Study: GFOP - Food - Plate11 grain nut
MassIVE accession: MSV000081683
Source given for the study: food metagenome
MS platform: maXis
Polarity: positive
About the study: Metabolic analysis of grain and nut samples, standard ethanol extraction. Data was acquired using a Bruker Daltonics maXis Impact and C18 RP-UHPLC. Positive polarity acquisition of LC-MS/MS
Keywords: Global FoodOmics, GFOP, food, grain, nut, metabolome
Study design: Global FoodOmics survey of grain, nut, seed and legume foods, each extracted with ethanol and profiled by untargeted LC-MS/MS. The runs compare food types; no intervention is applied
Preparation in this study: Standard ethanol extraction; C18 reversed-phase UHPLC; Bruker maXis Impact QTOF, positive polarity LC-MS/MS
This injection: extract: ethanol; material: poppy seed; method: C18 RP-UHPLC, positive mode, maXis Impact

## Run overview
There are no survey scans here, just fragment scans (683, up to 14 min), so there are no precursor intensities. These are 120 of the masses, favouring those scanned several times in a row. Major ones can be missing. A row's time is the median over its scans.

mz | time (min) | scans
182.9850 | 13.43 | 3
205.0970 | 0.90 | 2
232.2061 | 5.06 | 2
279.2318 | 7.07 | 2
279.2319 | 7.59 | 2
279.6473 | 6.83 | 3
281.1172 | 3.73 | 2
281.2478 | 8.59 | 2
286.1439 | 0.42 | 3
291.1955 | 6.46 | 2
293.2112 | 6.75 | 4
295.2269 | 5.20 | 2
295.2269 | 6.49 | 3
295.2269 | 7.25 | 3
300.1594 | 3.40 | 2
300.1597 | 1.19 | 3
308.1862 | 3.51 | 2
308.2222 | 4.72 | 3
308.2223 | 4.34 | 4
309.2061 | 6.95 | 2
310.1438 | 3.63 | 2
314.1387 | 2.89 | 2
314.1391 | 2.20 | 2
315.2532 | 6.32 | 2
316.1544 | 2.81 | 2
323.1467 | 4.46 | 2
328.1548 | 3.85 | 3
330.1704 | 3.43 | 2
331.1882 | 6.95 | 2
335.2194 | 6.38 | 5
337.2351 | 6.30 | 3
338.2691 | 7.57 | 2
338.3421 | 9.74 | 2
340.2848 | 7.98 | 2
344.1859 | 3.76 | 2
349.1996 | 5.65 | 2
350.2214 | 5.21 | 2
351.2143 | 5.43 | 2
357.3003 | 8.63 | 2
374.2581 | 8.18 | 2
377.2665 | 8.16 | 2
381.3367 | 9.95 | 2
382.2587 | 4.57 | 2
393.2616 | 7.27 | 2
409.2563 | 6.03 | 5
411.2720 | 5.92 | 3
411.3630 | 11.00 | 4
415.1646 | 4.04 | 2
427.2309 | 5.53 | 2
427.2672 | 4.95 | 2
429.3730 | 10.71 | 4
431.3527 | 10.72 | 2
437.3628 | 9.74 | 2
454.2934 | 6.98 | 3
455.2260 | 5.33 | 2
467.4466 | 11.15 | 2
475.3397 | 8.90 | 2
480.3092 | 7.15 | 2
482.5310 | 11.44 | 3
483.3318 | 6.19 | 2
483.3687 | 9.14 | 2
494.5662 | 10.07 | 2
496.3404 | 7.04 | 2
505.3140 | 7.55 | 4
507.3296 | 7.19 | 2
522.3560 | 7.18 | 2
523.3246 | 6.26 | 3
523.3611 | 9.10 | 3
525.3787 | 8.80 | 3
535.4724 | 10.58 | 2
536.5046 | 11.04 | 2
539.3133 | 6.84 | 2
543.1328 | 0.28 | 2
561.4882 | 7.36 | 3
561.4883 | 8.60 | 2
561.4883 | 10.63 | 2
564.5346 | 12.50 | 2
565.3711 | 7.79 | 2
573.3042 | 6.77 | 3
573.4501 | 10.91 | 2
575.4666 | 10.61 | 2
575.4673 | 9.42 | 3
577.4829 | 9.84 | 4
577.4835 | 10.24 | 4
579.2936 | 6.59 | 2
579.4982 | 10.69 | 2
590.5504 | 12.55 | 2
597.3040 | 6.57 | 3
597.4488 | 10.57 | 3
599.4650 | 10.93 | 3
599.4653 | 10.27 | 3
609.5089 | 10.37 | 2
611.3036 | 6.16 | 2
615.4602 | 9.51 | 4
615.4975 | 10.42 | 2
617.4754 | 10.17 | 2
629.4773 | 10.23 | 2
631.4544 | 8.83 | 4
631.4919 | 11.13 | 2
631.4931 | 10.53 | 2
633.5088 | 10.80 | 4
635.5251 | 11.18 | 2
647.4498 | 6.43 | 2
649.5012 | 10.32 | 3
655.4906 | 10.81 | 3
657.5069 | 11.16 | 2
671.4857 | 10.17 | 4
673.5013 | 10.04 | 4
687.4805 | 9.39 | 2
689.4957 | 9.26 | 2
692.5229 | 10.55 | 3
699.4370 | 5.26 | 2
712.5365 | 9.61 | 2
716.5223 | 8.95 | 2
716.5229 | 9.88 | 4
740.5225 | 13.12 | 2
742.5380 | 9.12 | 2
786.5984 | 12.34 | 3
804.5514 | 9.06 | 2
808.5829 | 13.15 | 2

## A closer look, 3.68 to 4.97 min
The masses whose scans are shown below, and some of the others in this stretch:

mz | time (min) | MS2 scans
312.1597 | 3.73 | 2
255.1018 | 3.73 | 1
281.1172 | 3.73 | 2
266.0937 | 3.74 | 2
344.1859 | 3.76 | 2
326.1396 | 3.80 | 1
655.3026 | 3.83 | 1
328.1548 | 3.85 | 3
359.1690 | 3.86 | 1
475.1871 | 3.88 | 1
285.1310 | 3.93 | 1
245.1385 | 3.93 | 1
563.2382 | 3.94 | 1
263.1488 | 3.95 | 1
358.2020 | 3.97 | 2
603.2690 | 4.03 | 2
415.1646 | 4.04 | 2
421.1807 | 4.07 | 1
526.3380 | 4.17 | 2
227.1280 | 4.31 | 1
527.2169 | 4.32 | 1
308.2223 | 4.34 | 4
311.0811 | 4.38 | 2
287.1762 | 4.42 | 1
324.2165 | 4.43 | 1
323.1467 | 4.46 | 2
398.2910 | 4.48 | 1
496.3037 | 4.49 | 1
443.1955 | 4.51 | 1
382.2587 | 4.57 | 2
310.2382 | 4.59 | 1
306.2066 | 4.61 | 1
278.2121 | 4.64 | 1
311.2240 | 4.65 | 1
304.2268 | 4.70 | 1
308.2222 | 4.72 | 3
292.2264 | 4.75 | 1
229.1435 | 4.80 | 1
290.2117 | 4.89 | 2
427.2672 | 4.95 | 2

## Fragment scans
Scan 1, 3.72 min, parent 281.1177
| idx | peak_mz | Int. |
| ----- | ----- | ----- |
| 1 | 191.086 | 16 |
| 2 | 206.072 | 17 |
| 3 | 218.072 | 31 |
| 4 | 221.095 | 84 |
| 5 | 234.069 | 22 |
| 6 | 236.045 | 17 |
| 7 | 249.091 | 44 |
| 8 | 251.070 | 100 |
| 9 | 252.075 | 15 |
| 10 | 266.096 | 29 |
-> Ion C18H17O3+, likely [M+H]+ of C18H16O3; structure open. Estimated probability 0.82.
Peaks: 191.086 C15H11+ (loss of C3H6O3) | 206.072 C15H10O+• | 234.069 C16H10O2+• | 249.091 C17H13O2+ (loss of CH4O) | 251.070 C16H11O3+ (loss of C2H6)

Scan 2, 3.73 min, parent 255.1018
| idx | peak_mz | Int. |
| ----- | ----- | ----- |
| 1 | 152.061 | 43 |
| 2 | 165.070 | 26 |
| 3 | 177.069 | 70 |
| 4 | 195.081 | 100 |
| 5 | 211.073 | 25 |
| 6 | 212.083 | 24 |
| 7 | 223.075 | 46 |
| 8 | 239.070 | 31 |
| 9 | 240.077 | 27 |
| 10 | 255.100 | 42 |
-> Losses from the precursor: CH4O to 223.075, C2H4O2 to 195.081.

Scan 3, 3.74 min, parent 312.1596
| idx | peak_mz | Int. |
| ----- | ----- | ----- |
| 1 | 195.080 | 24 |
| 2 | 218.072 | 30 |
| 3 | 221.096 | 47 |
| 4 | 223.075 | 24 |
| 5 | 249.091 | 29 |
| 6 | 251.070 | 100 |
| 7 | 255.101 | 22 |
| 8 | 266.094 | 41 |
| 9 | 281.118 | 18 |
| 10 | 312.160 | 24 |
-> Ion formula C19H22NO3+; adduct and structure open. Estimated probability 1.00.
Peaks: 195.080 C14H11O+ | 218.072 C16H10O+• | 221.096 C16H13O+ (loss of C3H9NO2) | 223.075 C15H11O2+ (loss of C4H11NO) | 249.091 C17H13O2+ | 255.101 C16H15O3+ (loss of C3H7N) | 266.094 C17H14O3+• | 281.118 C18H17O3+ (loss of CH5N) | 312.160 C19H22NO3+ precursor

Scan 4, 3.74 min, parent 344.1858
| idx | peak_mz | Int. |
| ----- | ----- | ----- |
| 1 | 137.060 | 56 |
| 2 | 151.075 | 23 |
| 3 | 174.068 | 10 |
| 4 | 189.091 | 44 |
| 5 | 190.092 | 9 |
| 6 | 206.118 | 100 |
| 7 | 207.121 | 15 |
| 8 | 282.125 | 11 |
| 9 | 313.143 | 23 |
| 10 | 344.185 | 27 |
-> Ion formula C20H26NO4+; adduct and structure open. Estimated probability 1.00. Likely class: Isoquinolines and derivatives.
Peaks: 137.060 C8H9O2+ | 151.075 C9H11O2+ | 174.068 C11H10O2+• | 189.091 C12H13O2+ | 206.118 C12H16NO2+ | 344.185 C20H26NO4+ precursor

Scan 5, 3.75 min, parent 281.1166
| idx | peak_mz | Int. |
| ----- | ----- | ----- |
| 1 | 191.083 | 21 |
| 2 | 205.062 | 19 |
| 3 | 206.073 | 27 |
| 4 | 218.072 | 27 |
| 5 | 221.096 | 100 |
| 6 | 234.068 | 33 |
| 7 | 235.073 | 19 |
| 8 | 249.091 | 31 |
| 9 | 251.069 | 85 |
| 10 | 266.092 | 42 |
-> Losses from the precursor: CH4O to 249.091, C2H4O2 to 221.096.

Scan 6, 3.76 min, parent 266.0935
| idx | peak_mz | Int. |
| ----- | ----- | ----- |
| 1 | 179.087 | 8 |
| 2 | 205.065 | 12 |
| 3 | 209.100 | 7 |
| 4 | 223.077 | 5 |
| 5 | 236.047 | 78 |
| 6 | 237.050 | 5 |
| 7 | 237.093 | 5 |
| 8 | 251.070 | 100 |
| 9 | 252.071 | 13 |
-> Formula candidates: C13H17NO3P+, score 0.09.

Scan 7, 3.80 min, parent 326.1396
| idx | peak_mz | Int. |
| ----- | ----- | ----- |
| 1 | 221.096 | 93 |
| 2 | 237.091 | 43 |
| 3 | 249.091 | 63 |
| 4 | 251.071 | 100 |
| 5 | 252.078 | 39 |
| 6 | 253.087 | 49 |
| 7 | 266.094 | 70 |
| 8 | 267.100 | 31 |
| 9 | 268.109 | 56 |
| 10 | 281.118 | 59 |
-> Losses from the precursor: CH3NO to 281.118. Formula candidates: C19H20NO4+, score 0.62. If C19H20NO4+: assigned ions: 281.118 C18H17O3+, 253.087 C16H13O3+, 251.071 C16H11O3+, 249.091 C17H13O2+, 237.091 C16H13O2+, 221.096 C16H13O+.

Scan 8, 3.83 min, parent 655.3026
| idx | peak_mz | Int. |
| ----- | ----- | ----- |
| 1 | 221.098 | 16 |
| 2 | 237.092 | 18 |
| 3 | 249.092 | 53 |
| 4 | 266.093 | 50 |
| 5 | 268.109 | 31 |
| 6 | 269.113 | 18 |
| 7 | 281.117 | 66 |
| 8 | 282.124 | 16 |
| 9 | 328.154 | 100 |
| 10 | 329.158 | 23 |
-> Ion formula probably C38H43N2O8+.

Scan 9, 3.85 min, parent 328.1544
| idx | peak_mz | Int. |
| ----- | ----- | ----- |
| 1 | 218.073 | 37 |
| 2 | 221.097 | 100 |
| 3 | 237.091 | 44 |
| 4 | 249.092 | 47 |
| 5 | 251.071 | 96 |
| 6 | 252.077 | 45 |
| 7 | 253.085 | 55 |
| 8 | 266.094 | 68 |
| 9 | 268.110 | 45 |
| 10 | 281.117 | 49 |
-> Ion formula C19H22NO4+; adduct and structure open. Estimated probability 0.99.
Peaks: 218.073 C16H10O+• | 221.097 C16H13O+ | 237.091 C16H13O2+ (loss of C3H9NO2) | 249.092 C17H13O2+ | 251.071 C16H11O3+ | 266.094 C17H14O3+• | 268.110 C17H16O3+•

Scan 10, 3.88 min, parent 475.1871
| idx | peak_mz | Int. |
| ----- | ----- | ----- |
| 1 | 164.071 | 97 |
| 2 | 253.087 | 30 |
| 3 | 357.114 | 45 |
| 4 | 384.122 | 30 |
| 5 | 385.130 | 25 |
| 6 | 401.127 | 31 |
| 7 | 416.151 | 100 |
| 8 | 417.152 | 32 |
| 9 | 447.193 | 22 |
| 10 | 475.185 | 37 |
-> Ion formula probably C27H27N2O6+. Estimated probability 0.53.
Peaks: 164.071 C9H10NO2+ | 253.087 C16H13O3+ | 357.114 C23H17O4+ | 401.127 C24H19NO5+• | 416.151 C25H22NO5+ (loss of C2H5NO) | 447.193 C26H27N2O5+ (loss of CO) | 475.185 C27H27N2O6+ precursor

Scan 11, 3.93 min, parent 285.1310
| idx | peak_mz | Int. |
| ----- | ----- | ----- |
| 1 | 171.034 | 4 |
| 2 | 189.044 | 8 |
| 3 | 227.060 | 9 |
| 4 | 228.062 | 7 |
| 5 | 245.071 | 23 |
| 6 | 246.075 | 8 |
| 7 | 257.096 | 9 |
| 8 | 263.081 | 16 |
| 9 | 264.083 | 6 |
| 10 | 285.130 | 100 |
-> Ion formula C12H22NaO6+; adduct and structure open. This ion alone may not settle the call.

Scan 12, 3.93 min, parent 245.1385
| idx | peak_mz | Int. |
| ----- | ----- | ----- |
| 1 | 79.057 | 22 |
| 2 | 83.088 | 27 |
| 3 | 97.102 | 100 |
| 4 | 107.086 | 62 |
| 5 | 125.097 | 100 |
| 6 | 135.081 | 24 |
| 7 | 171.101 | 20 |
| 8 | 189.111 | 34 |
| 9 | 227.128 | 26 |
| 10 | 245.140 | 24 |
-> Ion formula C12H21O5+; adduct and structure open. Estimated probability 0.99.
Peaks: 97.102 C7H13+ | 107.086 C8H11+ | 125.097 C8H13O+ | 135.081 C9H11O+ | 227.128 C12H19O4+ (loss of H2O) | 245.140 C12H21O5+ precursor

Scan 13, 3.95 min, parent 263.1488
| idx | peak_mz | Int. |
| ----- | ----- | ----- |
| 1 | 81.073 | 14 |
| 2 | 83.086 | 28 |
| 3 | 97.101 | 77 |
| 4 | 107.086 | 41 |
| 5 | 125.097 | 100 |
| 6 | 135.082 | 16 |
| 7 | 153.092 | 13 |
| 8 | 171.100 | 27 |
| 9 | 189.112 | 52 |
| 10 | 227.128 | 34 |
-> Likely the lipid MG 9:1;O2 (C12H22O6, [M+H]+). Estimated probability 0.76.
Peaks: 83.086 C6H11+ | 97.101 C7H13+ | 107.086 C8H11+ | 125.097 C8H13O+ | 135.082 C9H11O+ | 153.092 C9H13O2+ | 189.112 C9H17O4+ (loss of C3H6O2) | 227.128 C12H19O4+ (loss of 2 H2O)

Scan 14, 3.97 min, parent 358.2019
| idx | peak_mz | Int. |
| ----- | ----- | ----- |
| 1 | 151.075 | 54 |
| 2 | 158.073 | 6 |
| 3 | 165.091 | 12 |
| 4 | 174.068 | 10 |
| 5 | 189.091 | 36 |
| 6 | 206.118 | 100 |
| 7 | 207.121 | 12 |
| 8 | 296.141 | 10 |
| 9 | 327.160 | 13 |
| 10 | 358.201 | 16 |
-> Laudanosine, C21H27NO4, [M+H]+, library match (level 2). SMILES C1CN(C)C(Cc2ccc(OC)c(OC)c2)c2cc(OC)c(OC)cc21. Class: Organoheterocyclic compounds > Isoquinolines and derivatives.
Peaks: 151.075 C9H11O2+ from *Cc1ccc(OC)c(OC)c1 | 165.091 C10H13O2+ | 189.091 C12H13O2+ | 206.118 C12H16NO2+ from *C1c2cc(OC)c(OC)cc2CCN1C | 296.141 C19H20O3+• | 327.160 C20H23O4+ (loss of CH5N) | 358.201 C21H28NO4+ precursor

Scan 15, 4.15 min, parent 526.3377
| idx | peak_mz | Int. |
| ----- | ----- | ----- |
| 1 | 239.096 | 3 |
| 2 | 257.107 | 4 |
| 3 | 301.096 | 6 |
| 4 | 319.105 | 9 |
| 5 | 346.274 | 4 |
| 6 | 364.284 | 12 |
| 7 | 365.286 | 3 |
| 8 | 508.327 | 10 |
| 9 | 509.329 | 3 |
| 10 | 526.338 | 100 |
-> Ion C28H48NO8+, likely [M+H]+ of C28H47NO8; structure open. Estimated probability 0.88.
Peaks: 239.096 C15H13NO2+• | 346.274 C22H36NO2+ | 364.284 C22H38NO3+ | 508.327 C28H46NO7+ (loss of H2O) | 526.338 C28H48NO8+ precursor

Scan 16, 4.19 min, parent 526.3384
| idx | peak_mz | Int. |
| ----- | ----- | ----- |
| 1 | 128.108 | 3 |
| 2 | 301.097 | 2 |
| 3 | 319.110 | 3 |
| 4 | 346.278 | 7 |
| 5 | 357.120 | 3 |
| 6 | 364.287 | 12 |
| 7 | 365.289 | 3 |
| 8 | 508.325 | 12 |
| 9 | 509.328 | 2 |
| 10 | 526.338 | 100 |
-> Losses from the precursor: C6H10O5 to 364.287. Fragments with one fitting formula: 128.108 C7H14NO+.

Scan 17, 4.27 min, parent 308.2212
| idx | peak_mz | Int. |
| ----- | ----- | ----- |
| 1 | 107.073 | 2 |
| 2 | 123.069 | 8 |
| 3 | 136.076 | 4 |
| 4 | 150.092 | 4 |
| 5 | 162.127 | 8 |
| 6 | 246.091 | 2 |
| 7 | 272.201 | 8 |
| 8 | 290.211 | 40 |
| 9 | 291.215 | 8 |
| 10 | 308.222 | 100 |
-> Ion C18H30NO3+, likely [M+H]+ of C18H29NO3; structure open. A better scan would help confirm this. Estimated probability 0.74.
Peaks: 123.069 C7H9NO+• | 136.076 C8H10NO+ | 150.092 C9H12NO+ | 272.201 C18H26NO+ (loss of 2 H2O) | 290.211 C18H28NO2+ (loss of H2O) | 308.222 C18H30NO3+ precursor

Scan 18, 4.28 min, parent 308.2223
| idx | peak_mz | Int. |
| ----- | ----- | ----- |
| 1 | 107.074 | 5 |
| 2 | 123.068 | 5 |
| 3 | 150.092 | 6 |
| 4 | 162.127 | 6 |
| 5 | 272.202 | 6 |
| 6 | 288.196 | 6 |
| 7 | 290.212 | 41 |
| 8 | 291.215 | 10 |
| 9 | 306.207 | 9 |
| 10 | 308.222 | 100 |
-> Ion C18H30NO3+, likely [M+H]+ of C18H29NO3; structure open. Estimated probability 0.76.
Peaks: 123.068 C7H9NO+• | 150.092 C9H12NO+ | 272.202 C18H26NO+ (loss of 2 H2O) | 290.212 C18H28NO2+ (loss of H2O) | 308.222 C18H30NO3+ precursor

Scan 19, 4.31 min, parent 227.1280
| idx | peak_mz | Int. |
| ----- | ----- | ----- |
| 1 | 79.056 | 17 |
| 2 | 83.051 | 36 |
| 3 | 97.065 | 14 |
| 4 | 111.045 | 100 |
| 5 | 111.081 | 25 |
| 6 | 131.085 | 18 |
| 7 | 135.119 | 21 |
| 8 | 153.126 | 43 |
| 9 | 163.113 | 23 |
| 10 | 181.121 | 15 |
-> Ion formula probably C12H19O4+. This spectrum alone may not be enough to confirm it. Estimated probability 0.84.
Peaks: 97.065 C6H9O+ | 111.045 C6H7O2+ | 111.081 C7H11O+ | 131.085 C10H11+ | 163.113 C11H15O+ (loss of CH2O2 + H2O)

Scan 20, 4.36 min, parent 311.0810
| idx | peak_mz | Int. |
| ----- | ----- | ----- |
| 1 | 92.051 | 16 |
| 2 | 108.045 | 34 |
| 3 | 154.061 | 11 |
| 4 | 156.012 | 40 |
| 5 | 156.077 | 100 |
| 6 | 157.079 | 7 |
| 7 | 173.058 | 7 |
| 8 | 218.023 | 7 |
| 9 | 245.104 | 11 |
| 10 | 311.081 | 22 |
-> Likely Sulfadimethoxine, COc1cc(NS(=O)(=O)c2ccc(N)cc2)nc(OC)n1 (C12H14N4O4S, [M+H]+). Estimated probability 0.79. Likely class: Benzene and substituted derivatives.
Peaks: 92.051 C6H6N+ from *c1ccc(N)cc1 | 108.045 C6H6NO+ | 154.061 C6H8N3O2+ from *Nc1cc(OC)nc(OC)n1 | 156.012 C6H6NO2S+ from *S(=O)(=O)c1ccc(N)cc1 | 156.077 C6H10N3O2+ from *Nc1cc(OC)nc(OC)n1 | 218.023 C6H8N3O4S+ from *S(=O)(=O)Nc1cc(OC)nc(OC)n1 | 245.104 C12H13N4O2+ (loss of H2O2S) | 311.081 C12H15N4O4S+ precursor
Possible structures for C12H14N4O4S [M+H]+ (probability): Sulfadimethoxine, COc1cc(NS(=O)(=O)c2ccc(N)cc2)nc(OC)n1, p=79% | sulphamoprine, COc1cc(OC)nc(NS(=O)(=O)c2ccc(N)cc2)n1, p=9% | Sulfadoxine, COc1ncnc(NS(=O)(=O)c2ccc(N)cc2)c1OC, p=5% | none of these, p=7%

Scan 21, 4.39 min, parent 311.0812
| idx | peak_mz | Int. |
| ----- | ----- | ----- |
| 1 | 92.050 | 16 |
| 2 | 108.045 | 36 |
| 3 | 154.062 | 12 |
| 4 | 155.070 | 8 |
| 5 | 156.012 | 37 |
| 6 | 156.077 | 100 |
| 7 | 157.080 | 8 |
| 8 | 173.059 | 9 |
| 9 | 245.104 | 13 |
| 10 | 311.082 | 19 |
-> Likely Sulfadimethoxine, COc1cc(NS(=O)(=O)c2ccc(N)cc2)nc(OC)n1 (C12H14N4O4S, [M+H]+). Estimated probability 0.78. Likely class: Benzene and substituted derivatives.
Peaks: 92.050 C6H6N+ from *c1ccc(N)cc1 | 108.045 C6H6NO+ | 154.062 C6H8N3O2+ from *Nc1cc(OC)nc(OC)n1 | 155.070 C8H11O3+ | 156.012 C6H6NO2S+ from *S(=O)(=O)c1ccc(N)cc1 | 156.077 C6H10N3O2+ from *Nc1cc(OC)nc(OC)n1 | 245.104 C12H13N4O2+ (loss of H2O2S) | 311.082 C12H15N4O4S+ precursor
Possible structures for C12H14N4O4S [M+H]+ (probability): Sulfadimethoxine, COc1cc(NS(=O)(=O)c2ccc(N)cc2)nc(OC)n1, p=78% | sulphamoprine, COc1cc(OC)nc(NS(=O)(=O)c2ccc(N)cc2)n1, p=9% | Sulfadoxine, COc1ncnc(NS(=O)(=O)c2ccc(N)cc2)c1OC, p=5% | none of these, p=8%

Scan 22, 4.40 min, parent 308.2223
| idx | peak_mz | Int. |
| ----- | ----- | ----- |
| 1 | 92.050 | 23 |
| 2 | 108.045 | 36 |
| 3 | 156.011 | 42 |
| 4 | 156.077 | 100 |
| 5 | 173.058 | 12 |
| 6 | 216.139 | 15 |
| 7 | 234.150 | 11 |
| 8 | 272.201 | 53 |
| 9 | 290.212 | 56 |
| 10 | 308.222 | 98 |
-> Ion C18H30NO3+, likely [M+H]+ of C18H29NO3; structure open.

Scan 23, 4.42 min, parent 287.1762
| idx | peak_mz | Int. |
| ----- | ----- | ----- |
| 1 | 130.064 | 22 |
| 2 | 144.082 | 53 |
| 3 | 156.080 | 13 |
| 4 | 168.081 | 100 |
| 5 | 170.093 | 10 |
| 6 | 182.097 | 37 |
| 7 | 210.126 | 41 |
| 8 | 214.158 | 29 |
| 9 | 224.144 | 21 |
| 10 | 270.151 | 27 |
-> Losses from the precursor: NH3 to 270.151.

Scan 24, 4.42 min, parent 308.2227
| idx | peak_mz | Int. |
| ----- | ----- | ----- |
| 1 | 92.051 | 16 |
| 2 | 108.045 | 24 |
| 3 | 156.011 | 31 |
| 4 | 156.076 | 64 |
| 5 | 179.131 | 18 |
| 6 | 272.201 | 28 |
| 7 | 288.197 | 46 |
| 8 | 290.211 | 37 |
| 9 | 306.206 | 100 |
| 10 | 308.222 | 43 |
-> Ion formula probably C18H30NO3+.

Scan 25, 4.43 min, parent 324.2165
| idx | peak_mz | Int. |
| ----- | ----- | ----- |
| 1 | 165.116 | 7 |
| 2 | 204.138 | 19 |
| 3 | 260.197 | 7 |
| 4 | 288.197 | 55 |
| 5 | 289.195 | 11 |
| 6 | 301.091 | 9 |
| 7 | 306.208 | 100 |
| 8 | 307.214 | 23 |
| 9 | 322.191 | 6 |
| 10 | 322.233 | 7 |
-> Ion C18H30NO4+, likely [M+H]+ of C18H29NO4; structure open. Estimated probability 0.95.
Peaks: 204.138 C13H18NO+ | 288.197 C18H26NO2+ (loss of 2 H2O) | 306.208 C18H28NO3+ (loss of H2O)

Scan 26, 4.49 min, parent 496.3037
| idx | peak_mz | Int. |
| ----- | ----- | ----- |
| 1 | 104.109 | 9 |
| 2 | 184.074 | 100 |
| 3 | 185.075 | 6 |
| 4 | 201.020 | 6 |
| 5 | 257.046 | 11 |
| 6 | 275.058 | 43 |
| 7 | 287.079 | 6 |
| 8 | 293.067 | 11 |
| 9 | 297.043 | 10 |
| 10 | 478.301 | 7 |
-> Tentatively the lipid PC 15:0 (C23H46NO8P, [M+H]+). Estimated probability 0.76.
Peaks: 184.074 C5H15NO4P+

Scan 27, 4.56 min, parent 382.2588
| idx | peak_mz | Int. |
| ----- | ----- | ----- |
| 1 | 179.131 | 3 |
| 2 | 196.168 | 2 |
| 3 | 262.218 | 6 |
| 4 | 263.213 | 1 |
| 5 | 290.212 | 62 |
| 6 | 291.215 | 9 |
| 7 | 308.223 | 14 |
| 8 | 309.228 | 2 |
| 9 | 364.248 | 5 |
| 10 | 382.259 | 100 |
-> Ion C21H36NO5+, likely [M+H]+ of C21H35NO5; structure open. Estimated probability 0.88.
Peaks: 290.212 C18H28NO2+ (loss of C3H8O3) | 308.223 C18H30NO3+ (loss of C3H6O2) | 364.248 C21H34NO4+ (loss of H2O) | 382.259 C21H36NO5+ precursor

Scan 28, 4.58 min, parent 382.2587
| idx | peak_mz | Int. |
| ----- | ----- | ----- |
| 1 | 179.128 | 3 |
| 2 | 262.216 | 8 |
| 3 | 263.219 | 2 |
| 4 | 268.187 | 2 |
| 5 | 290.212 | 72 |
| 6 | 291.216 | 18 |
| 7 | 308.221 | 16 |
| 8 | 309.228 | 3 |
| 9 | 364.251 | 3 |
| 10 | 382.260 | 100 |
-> Ion C21H36NO5+, likely [M+H]+ of C21H35NO5; structure open. Estimated probability 0.88.
Peaks: 179.128 C8H19O4+ | 290.212 C18H28NO2+ (loss of C3H8O3) | 382.260 C21H36NO5+ precursor

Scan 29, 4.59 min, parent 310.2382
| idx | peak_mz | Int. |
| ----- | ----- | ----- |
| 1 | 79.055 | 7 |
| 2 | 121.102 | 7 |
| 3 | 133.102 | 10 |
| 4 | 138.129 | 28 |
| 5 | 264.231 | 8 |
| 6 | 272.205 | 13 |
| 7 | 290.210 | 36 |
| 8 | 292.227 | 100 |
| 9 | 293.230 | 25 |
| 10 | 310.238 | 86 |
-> Ion formula C18H32NO3+; adduct and structure open. A better scan would help confirm this.

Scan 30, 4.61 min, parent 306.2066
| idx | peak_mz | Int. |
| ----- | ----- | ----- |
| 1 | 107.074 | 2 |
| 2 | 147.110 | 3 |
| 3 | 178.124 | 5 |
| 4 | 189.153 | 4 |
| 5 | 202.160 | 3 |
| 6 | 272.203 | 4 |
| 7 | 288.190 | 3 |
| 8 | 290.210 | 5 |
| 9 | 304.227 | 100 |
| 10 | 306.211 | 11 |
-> Ion formula probably C18H28NO3+. Some main peaks are unassigned, so the spectrum may be mixed.

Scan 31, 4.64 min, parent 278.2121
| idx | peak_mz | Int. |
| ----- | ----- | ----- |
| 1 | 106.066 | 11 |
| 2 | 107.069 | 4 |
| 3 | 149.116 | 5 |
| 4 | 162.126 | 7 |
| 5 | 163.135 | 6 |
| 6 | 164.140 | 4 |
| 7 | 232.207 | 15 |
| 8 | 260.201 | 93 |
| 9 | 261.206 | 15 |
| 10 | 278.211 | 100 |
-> Ion C17H28NO2+, likely [M+H]+ of C17H27NO2; structure open. Estimated probability 0.96.
Peaks: 106.066 C7H8N+ | 232.207 C16H26N+ (loss of CH2O2) | 260.201 C17H26NO+ (loss of H2O) | 278.211 C17H28NO2+ precursor
Possible structures for C17H27NO2 [M+H]+ (probability): CCCCc1ccc(CCCCCCCC(=O)O)nc1 (in silico), p=12% | none of these, p=88%

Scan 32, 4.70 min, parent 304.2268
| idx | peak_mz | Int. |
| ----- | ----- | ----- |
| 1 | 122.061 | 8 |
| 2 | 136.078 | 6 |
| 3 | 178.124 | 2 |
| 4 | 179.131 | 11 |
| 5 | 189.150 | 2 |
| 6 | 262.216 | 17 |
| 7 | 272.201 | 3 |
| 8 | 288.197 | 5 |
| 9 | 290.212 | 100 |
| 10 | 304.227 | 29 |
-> Ion formula probably C19H30NO2+. Estimated probability 0.76.
Peaks: 122.061 C7H8NO+ | 179.131 C11H17NO+• | 288.197 C18H26NO2+ (loss of CH4) | 290.212 C18H28NO2+ (loss of CH2) | 304.227 C19H30NO2+ precursor

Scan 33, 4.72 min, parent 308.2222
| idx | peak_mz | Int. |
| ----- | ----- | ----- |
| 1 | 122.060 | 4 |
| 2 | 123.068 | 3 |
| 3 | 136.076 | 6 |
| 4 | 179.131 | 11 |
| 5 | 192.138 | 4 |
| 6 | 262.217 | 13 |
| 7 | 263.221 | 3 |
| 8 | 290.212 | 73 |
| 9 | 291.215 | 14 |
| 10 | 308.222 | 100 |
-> Ion C18H30NO3+, likely [M+H]+ of C18H29NO3; structure open. Estimated probability 1.00.
Peaks: 122.060 C7H8NO+ | 136.076 C8H10NO+ | 179.131 C11H17NO+• | 192.138 C12H18NO+ | 262.217 C17H28NO+ (loss of CH2O2) | 290.212 C18H28NO2+ (loss of H2O) | 308.222 C18H30NO3+ precursor

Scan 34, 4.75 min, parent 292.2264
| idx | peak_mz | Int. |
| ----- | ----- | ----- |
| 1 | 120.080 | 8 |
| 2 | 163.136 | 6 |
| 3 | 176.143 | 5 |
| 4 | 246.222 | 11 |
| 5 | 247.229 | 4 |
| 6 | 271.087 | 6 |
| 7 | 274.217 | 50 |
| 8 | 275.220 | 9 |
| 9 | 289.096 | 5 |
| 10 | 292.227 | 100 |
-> Ion C18H30NO2+, likely [M+H]+ of C18H29NO2; structure open. Estimated probability 0.97.
Peaks: 120.080 C8H10N+ | 163.136 C11H17N+• | 176.143 C12H18N+ | 246.222 C17H28N+ (loss of CH2O2) | 274.217 C18H28NO+ (loss of H2O) | 292.227 C18H30NO2+ precursor

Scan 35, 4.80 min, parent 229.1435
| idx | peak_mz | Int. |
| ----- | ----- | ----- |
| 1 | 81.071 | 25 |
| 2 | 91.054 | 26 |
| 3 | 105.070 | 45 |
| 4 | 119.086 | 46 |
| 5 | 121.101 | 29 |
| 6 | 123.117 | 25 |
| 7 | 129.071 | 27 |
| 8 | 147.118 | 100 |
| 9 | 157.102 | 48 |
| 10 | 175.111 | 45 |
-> C12H20O4, [M+H]+: FA 12:2;O2 or an isomer (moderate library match). Only the carbons, unsaturation and extra oxygens of the chain are known. (fatty acid).
Peaks: 91.054 C7H7+ | 105.070 C8H9+ | 119.086 C9H11+ | 121.101 C9H13+ | 123.117 C9H15+ | 129.071 C10H9+ | 147.118 C11H15+ | 157.102 C12H13+ | 175.111 C12H15O+ (loss of 3 H2O)

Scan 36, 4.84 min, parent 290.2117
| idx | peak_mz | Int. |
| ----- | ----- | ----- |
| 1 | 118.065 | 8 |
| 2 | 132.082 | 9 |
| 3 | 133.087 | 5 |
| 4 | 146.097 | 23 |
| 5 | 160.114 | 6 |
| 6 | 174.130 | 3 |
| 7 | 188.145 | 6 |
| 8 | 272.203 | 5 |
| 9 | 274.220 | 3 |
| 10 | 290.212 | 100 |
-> Ion formula probably C18H28NO2+. This ion alone may not settle the call. Estimated probability 0.73.
Peaks: 118.065 C8H8N+ | 132.082 C9H10N+ | 146.097 C10H12N+ | 290.212 C18H28NO2+ precursor

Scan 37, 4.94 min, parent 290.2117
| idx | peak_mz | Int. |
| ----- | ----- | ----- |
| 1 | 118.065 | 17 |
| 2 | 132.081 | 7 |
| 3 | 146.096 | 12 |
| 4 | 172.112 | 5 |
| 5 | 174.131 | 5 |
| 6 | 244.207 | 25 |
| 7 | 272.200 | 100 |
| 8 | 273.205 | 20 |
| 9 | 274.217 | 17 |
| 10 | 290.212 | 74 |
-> Ion formula probably C18H28NO2+. This ion alone may not settle the call.

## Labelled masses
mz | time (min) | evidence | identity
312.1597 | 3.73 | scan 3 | C19H22NO3+
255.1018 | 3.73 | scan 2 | unlabelled
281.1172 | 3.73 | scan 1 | probably C18H16O3 [M+H]+
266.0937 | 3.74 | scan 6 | unlabelled
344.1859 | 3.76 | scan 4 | C20H26NO4+
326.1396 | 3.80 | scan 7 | unlabelled
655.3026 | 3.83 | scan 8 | tentatively C38H43N2O8+
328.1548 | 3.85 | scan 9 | C19H22NO4+
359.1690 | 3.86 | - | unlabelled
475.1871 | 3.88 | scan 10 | tentatively C27H27N2O6+
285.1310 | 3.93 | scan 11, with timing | probably [M+Na]+ of the molecule that gives 263.1488 (likely MG 9:1;O2)
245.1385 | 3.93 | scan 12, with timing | probably [M+H-H2O]+ of the molecule that gives 263.1488 (likely MG 9:1;O2)
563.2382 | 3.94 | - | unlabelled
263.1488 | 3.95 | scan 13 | likely MG 9:1;O2, C12H22O6 [M+H]+
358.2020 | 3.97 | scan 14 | putatively Laudanosine, C21H27NO4 [M+H]+
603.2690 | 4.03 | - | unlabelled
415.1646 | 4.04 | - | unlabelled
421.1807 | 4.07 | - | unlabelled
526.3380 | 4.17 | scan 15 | probably C28H47NO8 [M+H]+
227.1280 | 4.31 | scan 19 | tentatively C12H19O4+
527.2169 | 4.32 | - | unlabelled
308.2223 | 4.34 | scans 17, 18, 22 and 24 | probably C18H29NO3 [M+H]+
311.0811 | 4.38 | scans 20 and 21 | likely Sulfadimethoxine, C12H14N4O4S [M+H]+, often an added standard
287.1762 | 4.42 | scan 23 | unlabelled
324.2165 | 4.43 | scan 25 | probably C18H29NO4 [M+H]+
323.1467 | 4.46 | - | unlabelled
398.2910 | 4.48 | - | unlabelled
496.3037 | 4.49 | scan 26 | tentatively PC 15:0, C23H46NO8P [M+H]+
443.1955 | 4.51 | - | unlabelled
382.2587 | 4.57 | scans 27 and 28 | probably C21H35NO5 [M+H]+
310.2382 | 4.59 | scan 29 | probably C18H32NO3+
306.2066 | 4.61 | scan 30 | tentatively C18H28NO3+ (the spectrum may be mixed)
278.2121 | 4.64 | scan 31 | probably C17H27NO2 [M+H]+
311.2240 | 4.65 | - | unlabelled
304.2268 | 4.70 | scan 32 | tentatively C19H30NO2+
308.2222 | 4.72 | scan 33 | probably C18H29NO3 [M+H]+
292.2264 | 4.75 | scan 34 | probably C18H29NO2 [M+H]+
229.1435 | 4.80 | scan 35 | tentatively FA 12:2;O2 or an isomer, C12H20O4 [M+H]+
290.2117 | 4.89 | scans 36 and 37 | tentatively C18H28NO2+
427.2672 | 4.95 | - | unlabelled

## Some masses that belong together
- At 3.95 min, 3 masses probably come from one molecule, likely MG 9:1;O2 (C12H22O6): 263.1488 [M+H]+, 285.1310 [M+Na]+ and 245.1385 [M+H-H2O]+.